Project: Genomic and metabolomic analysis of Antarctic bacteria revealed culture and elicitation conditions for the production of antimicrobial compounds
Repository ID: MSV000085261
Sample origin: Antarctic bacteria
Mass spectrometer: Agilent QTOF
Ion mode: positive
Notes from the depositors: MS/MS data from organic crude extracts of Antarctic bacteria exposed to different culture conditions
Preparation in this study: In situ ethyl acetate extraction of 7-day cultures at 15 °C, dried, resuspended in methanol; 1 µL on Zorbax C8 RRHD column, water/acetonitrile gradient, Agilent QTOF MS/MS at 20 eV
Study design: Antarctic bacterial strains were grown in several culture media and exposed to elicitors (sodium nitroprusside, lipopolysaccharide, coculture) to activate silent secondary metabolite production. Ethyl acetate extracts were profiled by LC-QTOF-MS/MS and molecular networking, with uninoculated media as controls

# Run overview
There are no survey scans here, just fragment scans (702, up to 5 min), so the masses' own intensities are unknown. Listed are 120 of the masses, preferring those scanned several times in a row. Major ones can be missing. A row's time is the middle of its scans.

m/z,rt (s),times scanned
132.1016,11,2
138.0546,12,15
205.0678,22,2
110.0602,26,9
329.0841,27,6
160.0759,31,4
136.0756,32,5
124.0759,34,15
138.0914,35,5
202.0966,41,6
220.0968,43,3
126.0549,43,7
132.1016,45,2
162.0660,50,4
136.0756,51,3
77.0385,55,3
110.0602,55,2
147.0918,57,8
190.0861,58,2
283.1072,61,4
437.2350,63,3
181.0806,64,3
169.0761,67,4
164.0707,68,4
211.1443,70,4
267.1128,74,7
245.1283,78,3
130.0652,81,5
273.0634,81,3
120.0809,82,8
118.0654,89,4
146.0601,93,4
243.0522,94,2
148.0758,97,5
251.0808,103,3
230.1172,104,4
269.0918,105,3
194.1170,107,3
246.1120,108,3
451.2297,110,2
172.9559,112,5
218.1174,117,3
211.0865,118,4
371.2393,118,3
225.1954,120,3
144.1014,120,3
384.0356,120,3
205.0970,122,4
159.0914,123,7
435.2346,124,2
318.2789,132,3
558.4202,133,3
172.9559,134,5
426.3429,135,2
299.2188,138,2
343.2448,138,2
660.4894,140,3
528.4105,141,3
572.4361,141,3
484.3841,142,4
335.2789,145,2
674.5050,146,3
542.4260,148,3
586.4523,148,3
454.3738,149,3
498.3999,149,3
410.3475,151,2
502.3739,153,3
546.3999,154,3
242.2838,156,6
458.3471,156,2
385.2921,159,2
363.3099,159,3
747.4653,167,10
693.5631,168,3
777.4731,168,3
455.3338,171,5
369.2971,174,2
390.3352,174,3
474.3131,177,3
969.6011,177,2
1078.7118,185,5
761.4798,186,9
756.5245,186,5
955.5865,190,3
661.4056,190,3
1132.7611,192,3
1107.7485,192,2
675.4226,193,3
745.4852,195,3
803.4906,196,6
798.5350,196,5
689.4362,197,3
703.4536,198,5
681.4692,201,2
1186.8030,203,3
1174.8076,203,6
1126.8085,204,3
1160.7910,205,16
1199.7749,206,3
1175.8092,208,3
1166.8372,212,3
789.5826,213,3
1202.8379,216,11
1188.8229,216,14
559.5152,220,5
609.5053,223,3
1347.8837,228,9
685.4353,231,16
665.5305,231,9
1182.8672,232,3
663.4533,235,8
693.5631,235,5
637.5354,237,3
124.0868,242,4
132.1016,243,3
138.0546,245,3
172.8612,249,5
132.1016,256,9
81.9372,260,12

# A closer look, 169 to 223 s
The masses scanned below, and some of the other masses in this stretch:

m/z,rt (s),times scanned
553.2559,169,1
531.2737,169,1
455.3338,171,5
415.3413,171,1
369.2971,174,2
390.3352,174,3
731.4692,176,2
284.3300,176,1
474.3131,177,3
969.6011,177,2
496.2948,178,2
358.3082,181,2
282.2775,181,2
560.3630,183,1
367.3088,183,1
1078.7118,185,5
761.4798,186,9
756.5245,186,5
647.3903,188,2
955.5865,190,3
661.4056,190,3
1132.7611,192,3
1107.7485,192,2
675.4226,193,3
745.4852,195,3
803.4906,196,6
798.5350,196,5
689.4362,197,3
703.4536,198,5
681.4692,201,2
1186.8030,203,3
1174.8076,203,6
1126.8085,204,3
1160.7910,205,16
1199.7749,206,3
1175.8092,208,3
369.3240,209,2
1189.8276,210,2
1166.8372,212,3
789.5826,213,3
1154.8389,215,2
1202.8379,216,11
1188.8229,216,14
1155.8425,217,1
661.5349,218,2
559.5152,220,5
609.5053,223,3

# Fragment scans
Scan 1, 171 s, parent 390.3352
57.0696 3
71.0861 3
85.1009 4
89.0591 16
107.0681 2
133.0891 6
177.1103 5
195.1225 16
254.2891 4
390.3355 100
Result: Ion formula probably C25H44NO2+. A better scan would help confirm this.
Fragment ions:
  390.3355 = C25H44NO2+ precursor
  85.1009 = C6H13+
  71.0861 = C5H11+
  57.0696 = C4H9+

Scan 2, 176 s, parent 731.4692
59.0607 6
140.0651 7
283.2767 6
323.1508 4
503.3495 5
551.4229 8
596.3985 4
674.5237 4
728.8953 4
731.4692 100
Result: Low-mass fragments fit 59.0607 C2H7N2+.

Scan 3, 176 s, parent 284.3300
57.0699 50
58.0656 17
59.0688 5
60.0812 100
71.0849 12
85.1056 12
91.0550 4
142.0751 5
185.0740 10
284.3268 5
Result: Likely formula C19H42N ([M]+, ion C19H42N+).
Fragment ions:
  284.3268 = C19H42N+ precursor
  71.0849 = C5H11+
  60.0812 = C3H10N+
  58.0656 = C3H8N+
  57.0699 = C4H9+
Chance of each structure for C19H42N [M]+:
  17% cetrimonium, CCCCCCCCCCCCCCCC[N+](C)(C)C
  83% none of these

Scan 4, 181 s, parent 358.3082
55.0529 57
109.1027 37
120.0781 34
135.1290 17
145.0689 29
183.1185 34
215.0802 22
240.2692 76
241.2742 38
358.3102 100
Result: Low-mass fragments fit 55.0529 C4H7+. Formula candidates: C24H40NO+, score 0.47.

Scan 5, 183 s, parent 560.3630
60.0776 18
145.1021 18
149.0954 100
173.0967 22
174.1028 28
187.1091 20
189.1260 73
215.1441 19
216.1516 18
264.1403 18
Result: Unknown.

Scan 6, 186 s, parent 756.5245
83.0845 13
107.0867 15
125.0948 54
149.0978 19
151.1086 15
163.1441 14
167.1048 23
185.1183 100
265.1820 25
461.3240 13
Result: Ion formula C41H74NO11+; adduct and structure open. A better scan would help confirm this.
Fragment ions:
  461.3240 = C28H45O5+
  185.1183 = C10H17O3+
  167.1048 = C10H15O2+
  125.0948 = C8H13O+
  107.0867 = C8H11+
  83.0845 = C6H11+

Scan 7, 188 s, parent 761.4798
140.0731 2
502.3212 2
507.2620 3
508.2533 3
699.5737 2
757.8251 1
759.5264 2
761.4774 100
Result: Ion formula C41H70NaO11+; adduct and structure open. This ion alone may not settle the call.

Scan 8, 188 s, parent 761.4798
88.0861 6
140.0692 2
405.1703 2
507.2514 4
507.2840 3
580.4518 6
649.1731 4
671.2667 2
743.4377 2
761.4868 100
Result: Ion formula C41H70NaO11+; adduct and structure open. This ion alone may not settle the call.

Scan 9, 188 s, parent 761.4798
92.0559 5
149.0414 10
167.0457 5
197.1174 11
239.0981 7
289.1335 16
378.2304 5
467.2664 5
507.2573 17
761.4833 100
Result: Ion formula C41H70NaO11+; adduct and structure open. This ion alone may not settle the call.

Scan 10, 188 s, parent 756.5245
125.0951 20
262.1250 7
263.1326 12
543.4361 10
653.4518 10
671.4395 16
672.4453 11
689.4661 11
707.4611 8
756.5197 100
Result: Ion formula probably C41H74NO11+. A better scan would help confirm this.
Fragment ions:
  756.5197 = C41H74NO11+ precursor
  672.4453 = C39H62NO8+
  671.4395 = C36H63O11+ (C5H11N lost)
  543.4361 = C35H59O4+
  262.1250 = C11H20NO6+
  125.0951 = C8H13O+

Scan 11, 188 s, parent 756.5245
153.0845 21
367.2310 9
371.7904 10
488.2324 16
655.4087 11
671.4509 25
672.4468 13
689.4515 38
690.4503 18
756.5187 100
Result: Ion formula probably C41H74NO11+. A better scan would help confirm this.
Fragment ions:
  756.5187 = C41H74NO11+ precursor
  690.4503 = C39H64NO9+
  672.4468 = C39H62NO8+
  671.4509 = C40H63O8+
  655.4087 = C35H59O11+
  367.2310 = C17H35O8+

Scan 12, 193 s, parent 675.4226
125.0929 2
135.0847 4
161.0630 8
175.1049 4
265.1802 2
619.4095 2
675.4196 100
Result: Ion formula probably C40H60NaO7+. A better scan would help confirm this.

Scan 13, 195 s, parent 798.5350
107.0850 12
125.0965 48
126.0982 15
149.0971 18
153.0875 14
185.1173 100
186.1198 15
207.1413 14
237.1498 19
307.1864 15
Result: [M+NH4]+ of C43H72O12; a weak lead is COC(=O)C(C)C1OC(CC2CC(OC)C(C)C3(O2)OC(C)(C2CCC(C)(C4OC(C5OC(O)(COC(C)=O)C(C)CC5C)CC4C)O2)CC3C)CCC1C or something close to it.
Fragment ions:
  307.1864 = C18H27O4+
  185.1173 = C10H17O3+
  149.0971 = C10H13O+
  125.0965 = C8H13O+
  107.0850 = C8H11+
Chance of each structure for C43H72O12 [M+NH4]+:
  35% COC(=O)C(C)C1OC(CC2CC(OC)C(C)C3(O2)OC(C)(C2CCC(C)(C4OC(C5OC(O)(COC(C)=O)C(C)CC5C)CC4C)O2)CC3C)CCC1C
  65% none of these

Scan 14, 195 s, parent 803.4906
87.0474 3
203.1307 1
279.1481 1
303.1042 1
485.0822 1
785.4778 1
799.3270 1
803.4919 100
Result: Elutes with scan 13, and together they fit one molecule, C43H72O12, as [M+NH4]+ there and [M+Na]+ here. The ion is then C43H72NaO12+.

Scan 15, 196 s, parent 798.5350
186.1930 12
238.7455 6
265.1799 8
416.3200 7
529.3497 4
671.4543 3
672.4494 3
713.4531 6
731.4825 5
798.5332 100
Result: Ion formula C43H76NO12+; adduct and structure open. A better scan would help confirm this.

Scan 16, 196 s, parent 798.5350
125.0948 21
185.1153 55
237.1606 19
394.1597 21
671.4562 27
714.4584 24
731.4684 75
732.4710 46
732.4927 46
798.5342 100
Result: Ion formula C43H76NO12+; adduct and structure open. A better scan would help confirm this.
Fragment ions:
  798.5342 = C43H76NO12+ precursor
  732.4927 = C38H70NO12+ (C5H6 lost)
  732.4710 = C41H66NO10+
  731.4684 = C42H67O10+
  714.4584 = C41H64NO9+
  237.1606 = C18H21+
  185.1153 = C10H17O3+
  125.0948 = C8H13O+

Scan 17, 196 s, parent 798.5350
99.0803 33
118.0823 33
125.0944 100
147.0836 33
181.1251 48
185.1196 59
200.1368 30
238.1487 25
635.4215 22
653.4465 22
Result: Ion formula C43H76NO12+; adduct and structure open. A better scan would help confirm this.
Fragment ions:
  653.4465 = C33H65O12+
  125.0944 = C8H13O+
  99.0803 = C6H11O+

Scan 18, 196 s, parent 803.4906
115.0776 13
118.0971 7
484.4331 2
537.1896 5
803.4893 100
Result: Appears at about the same time as scan 13, and together they fit one molecule, C43H72O12, as [M+NH4]+ there and [M+Na]+ here. So this ion is probably C43H72NaO12+.

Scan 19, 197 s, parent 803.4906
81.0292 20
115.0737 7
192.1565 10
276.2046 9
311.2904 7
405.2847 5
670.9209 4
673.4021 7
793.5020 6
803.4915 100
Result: Comes out with scan 13, and the two masses fit one molecule, C43H72O12, as [M+NH4]+ there and [M+Na]+ here. [M+Na]+ of C43H72O12; a weak lead is COC(=O)C(C)C1OC(CC2CC(OC)C(C)C3(O2)OC(C)(C2CCC(C)(C4OC(C5OC(O)(COC(C)=O)C(C)CC5C)CC4C)O2)CC3C)CCC1C or something close to it. This ion alone may not settle the call.
Fragment ions:
  803.4915 = C43H72NaO12+ precursor
  405.2847 = C21H41O7+
  311.2904 = C20H39O2+
  115.0737 = C6H11O2+
  81.0292 = C3H6NaO+

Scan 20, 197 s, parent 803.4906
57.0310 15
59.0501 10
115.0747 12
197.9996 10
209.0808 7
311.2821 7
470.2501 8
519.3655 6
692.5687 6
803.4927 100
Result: Comes out with scan 13, and together they fit one molecule, C43H72O12, as [M+NH4]+ there and [M+Na]+ here. That would make the ion C43H72NaO12+.
Fragment ions:
  803.4927 = C43H72NaO12+ precursor
  209.0808 = C11H13O4+
  115.0747 = C6H11O2+
  59.0501 = C3H7O+

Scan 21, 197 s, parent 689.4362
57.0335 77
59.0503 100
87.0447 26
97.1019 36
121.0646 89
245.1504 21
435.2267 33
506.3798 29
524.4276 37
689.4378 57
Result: Low-mass fragments fit 97.1019 C7H13+, 87.0447 C4H7O2+, 59.0503 C3H7O+, 57.0335 C3H5O+.

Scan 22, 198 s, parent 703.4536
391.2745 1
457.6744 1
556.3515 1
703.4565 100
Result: Ion formula probably C42H64NaO7+. A better scan would help confirm this.

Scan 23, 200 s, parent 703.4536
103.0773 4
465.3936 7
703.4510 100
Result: Likely formula C42H64O7 ([M+Na]+, ion C42H64NaO7+). A better scan would help confirm this.
Chance of each structure for C42H64O7 [M+Na]+:
  35% CCCCCCCCCCCCCCCCCC(=O)OCC(O)C1OC(c2ccc(C)c(C)c2)OC2COC(c3ccc(C)c(C)c3)OC21
  65% none of these

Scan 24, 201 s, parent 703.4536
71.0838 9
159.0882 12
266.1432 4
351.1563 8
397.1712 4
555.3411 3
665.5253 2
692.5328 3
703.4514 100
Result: Ion formula probably C42H64NaO7+. A better scan would help confirm this.

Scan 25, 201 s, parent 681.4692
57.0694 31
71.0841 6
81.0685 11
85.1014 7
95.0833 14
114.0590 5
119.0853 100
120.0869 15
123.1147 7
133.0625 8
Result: Appears at about the same time as scan 23, and together they fit one molecule, C42H64O7, as [M+Na]+ there and [M+H]+ here. Going by this scan only: Ion formula probably C35H70O10P+.
Fragment ions:
  119.0853 = C9H11+
  85.1014 = C6H13+
  81.0685 = C6H9+
  71.0841 = C5H11+
  57.0694 = C4H9+

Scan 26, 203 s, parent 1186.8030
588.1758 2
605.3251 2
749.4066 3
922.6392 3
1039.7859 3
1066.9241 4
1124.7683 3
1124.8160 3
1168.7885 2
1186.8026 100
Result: Losses from the precursor: H2O to 1168.7885.

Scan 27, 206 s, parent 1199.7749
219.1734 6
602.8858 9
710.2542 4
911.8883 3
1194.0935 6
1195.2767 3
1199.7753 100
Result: Ion formula probably C73H108NaO12+. A better scan would help confirm this.

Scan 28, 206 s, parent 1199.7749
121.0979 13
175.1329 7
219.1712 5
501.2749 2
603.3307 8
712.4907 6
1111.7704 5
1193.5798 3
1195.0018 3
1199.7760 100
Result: Tentatively Antioxidant 1010, CC(C)(C)c1cc(CCC(=O)OCC(COC(=O)CCc2cc(C(C)(C)C)c(O)c(C(C)(C)C)c2)(COC(=O)CCc2cc(C(C)(C)C)c(O)c(C(C)(C)C)c2)COC(=O)CCc2cc(C(C)(C)C)c(O)c(C(C)(C)C)c2)cc(C(C)(C)C)c1O (C73H108O12, [M+Na]+). A better scan would help confirm this.
Fragment ions:
  1199.7760 = C73H108NaO12+ precursor
  219.1712 = C13H24NaO+
  175.1329 = C9H19O3+
Chance of each structure for C73H108O12 [M+Na]+:
  59% Antioxidant 1010, CC(C)(C)c1cc(CCC(=O)OCC(COC(=O)CCc2cc(C(C)(C)C)c(O)c(C(C)(C)C)c2)(COC(=O)CCc2cc(C(C)(C)C)c(O)c(C(C)(C)C)c2)COC(=O)CCc2cc(C(C)(C)C)c(O)c(C(C)(C)C)c2)cc(C(C)(C)C)c1O
  41% none of these

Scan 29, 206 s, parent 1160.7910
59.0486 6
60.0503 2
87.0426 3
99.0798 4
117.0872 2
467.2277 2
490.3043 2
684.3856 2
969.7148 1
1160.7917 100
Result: Low-mass fragments fit 87.0426 C4H7O2+, 59.0486 C3H7O+.

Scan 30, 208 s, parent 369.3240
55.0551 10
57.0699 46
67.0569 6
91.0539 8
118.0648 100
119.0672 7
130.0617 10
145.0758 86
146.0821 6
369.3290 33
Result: Ion formula C25H41N2+; adduct and structure open.
Fragment ions:
  369.3290 = C25H41N2+ precursor
  145.0758 = C9H9N2+
  118.0648 = C8H8N+
  91.0539 = C7H7+
  57.0699 = C4H9+
  55.0551 = C4H7+
Chance of each structure for C25H40N2 [M+H]+:
  10% CCCCCCCCCCCCCCCCN=Cc1c[nH]c2ccccc12 (in silico)
  90% none of these

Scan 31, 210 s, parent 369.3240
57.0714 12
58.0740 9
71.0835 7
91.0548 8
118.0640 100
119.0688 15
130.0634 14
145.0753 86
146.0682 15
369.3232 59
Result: Ion formula C25H41N2+; adduct and structure open.
Fragment ions:
  369.3232 = C25H41N2+ precursor
  145.0753 = C9H9N2+
  130.0634 = C9H8N+
  118.0640 = C8H8N+
  91.0548 = C7H7+
Chance of each structure for C25H40N2 [M+H]+:
  10% CCCCCCCCCCCCCCCCN=Cc1c[nH]c2ccccc12 (in silico)
  90% none of these

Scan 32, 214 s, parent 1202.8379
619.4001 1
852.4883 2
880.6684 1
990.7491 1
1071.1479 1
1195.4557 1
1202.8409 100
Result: Ion formula probably C62H112N11O12+.

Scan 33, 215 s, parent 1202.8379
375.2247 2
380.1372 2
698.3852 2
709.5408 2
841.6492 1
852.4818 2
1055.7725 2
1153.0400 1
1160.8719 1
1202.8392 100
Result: Ion formula probably C62H112N11O12+.
Fragment ions:
  1202.8392 = C62H112N11O12+ precursor
  852.4818 = C39H66N9O12+

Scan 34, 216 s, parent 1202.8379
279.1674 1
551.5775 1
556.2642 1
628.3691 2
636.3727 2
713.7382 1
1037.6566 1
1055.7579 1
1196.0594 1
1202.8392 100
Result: Ion formula probably C62H112N11O12+.

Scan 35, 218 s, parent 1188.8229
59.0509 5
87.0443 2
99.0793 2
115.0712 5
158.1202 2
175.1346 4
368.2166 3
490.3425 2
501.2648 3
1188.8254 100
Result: Low-mass fragments fit 87.0443 C4H7O2+.

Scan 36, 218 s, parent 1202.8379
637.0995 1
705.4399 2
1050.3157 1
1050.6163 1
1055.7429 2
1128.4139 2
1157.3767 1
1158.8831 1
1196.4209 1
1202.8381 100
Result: Ion formula probably C62H112N11O12+.

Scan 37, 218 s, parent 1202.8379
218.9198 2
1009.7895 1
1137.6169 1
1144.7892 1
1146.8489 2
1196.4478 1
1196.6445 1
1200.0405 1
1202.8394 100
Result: Ion formula probably C62H112N11O12+.

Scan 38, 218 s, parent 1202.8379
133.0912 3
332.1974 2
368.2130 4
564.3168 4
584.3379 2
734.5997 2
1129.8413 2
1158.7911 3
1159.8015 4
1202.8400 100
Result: Ion formula probably C62H112N11O12+.
Fragment ions:
  1202.8400 = C62H112N11O12+ precursor
  1159.8015 = C60H107N10O12+ (C2H5N lost)
  1158.7911 = C59H104N11O12+ (C3H8 lost)

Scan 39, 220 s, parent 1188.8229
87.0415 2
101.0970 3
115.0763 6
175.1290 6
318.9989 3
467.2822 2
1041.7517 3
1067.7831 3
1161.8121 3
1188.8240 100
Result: Ion formula probably C61H110N11O12+.
Fragment ions:
  1188.8240 = C61H110N11O12+ precursor
  1161.8121 = C60H109N10O12+ (HCN lost)
  115.0763 = C6H11O2+
  101.0970 = C6H13O+
Chance of each structure for C61H109N11O12 [M+H]+:
  10% Cyclosporin B, CC=CCC(C)C(O)C1C(=O)NC(C)C(=O)N(C)CC(=O)N(C)C(CC(C)C)C(=O)NC(C(C)C)C(=O)N(C)C(CC(C)C)C(=O)NC(C)C(=O)NC(C)C(=O)N(C)C(CC(C)C)C(=O)N(C)C(CC(C)C)C(=O)N(C)C(C(C)C)C(=O)N1C
  7% cyclosporin A metabolite M21, CC=CCC(C)C(O)C1C(=O)NC(CC)C(=O)N(C)CC(=O)NC(CC(C)C)C(=O)NC(C(C)C)C(=O)N(C)C(CC(C)C)C(=O)NC(C)C(=O)NC(C)C(=O)N(C)C(CC(C)C)C(=O)N(C)C(CC(C)C)C(=O)N(C)C(C(C)C)C(=O)N1C
  4% Cyclosporin E, CC=CCC(C)C(O)C1C(=O)NC(CC)C(=O)N(C)CC(=O)N(C)C(CC(C)C)C(=O)NC(C(C)C)C(=O)N(C)C(CC(C)C)C(=O)NC(C)C(=O)NC(C)C(=O)N(C)C(CC(C)C)C(=O)N(C)C(CC(C)C)C(=O)NC(C(C)C)C(=O)N1C
  79% none of these

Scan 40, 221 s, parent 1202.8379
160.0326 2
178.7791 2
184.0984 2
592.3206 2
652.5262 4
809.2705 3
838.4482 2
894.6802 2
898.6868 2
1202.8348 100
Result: Ion formula probably C62H112N11O12+.

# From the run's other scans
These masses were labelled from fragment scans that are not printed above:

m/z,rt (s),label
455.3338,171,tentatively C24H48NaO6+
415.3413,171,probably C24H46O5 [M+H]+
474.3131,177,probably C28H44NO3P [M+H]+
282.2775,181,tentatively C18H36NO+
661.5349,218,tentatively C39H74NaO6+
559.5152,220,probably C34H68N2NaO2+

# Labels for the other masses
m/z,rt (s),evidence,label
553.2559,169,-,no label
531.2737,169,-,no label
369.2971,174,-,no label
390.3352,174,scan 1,tentatively C25H44NO2+
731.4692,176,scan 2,no label
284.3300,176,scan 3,probably C19H42N [M]+
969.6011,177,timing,probably [2M+Na]+ of the molecule that gives 474.3131 (C28H44NO3P)
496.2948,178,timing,probably [M+Na]+ of the molecule that gives 474.3131 (C28H44NO3P)
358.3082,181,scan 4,no label
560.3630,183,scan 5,no label
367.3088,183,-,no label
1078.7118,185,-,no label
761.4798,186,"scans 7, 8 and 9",probably C41H70NaO11+
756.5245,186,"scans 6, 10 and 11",probably C41H74NO11+
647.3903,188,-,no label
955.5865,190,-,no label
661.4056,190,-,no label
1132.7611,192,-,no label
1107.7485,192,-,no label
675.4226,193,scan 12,tentatively C40H60NaO7+
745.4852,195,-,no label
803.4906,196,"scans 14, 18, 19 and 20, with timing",probably [M+Na]+ of the molecule that gives 798.5350 (C43H72O12)
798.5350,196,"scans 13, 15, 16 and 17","tentatively COC(=O)C(C)C1OC(CC2CC(OC)C(C)C3(O2)OC(C)(C2CCC(C)(C4OC(C5OC(O)(COC(C)=O)C(C)CC5C)CC4C)O2)CC3C)CCC1C or an isomer, C43H72O12 [M+NH4]+"
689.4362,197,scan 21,no label
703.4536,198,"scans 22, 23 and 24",probably C42H64O7 [M+Na]+
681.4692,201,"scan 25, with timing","tentatively C35H70O10P+, though it may just be [M+H]+ of the molecule that gives 703.4536 (C42H64O7)"
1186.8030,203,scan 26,no label
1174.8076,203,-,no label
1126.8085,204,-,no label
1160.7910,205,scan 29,no label
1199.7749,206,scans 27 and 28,"tentatively Antioxidant 1010, C73H108O12 [M+Na]+, usually a lab contaminant"
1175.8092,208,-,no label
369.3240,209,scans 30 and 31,C25H41N2+
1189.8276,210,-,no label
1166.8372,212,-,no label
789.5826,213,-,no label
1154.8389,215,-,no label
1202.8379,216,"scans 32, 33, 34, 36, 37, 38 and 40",tentatively C62H112N11O12+
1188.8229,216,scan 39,tentatively C61H110N11O12+
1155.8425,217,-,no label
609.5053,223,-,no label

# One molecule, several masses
- At 177 s, 3 masses probably come from one molecule, C28H44NO3P: 474.3131 [M+H]+, 496.2948 [M+Na]+ and 969.6011 [2M+Na]+.
- At 196 s, 2 masses probably come from one molecule, tentatively COC(=O)C(C)C1OC(CC2CC(OC)C(C)C3(O2)OC(C)(C2CCC(C)(C4OC(C5OC(O)(COC(C)=O)C(C)CC5C)CC4C)O2)CC3C)CCC1C or an isomer (C43H72O12): 798.5350 [M+NH4]+ and 803.4906 [M+Na]+.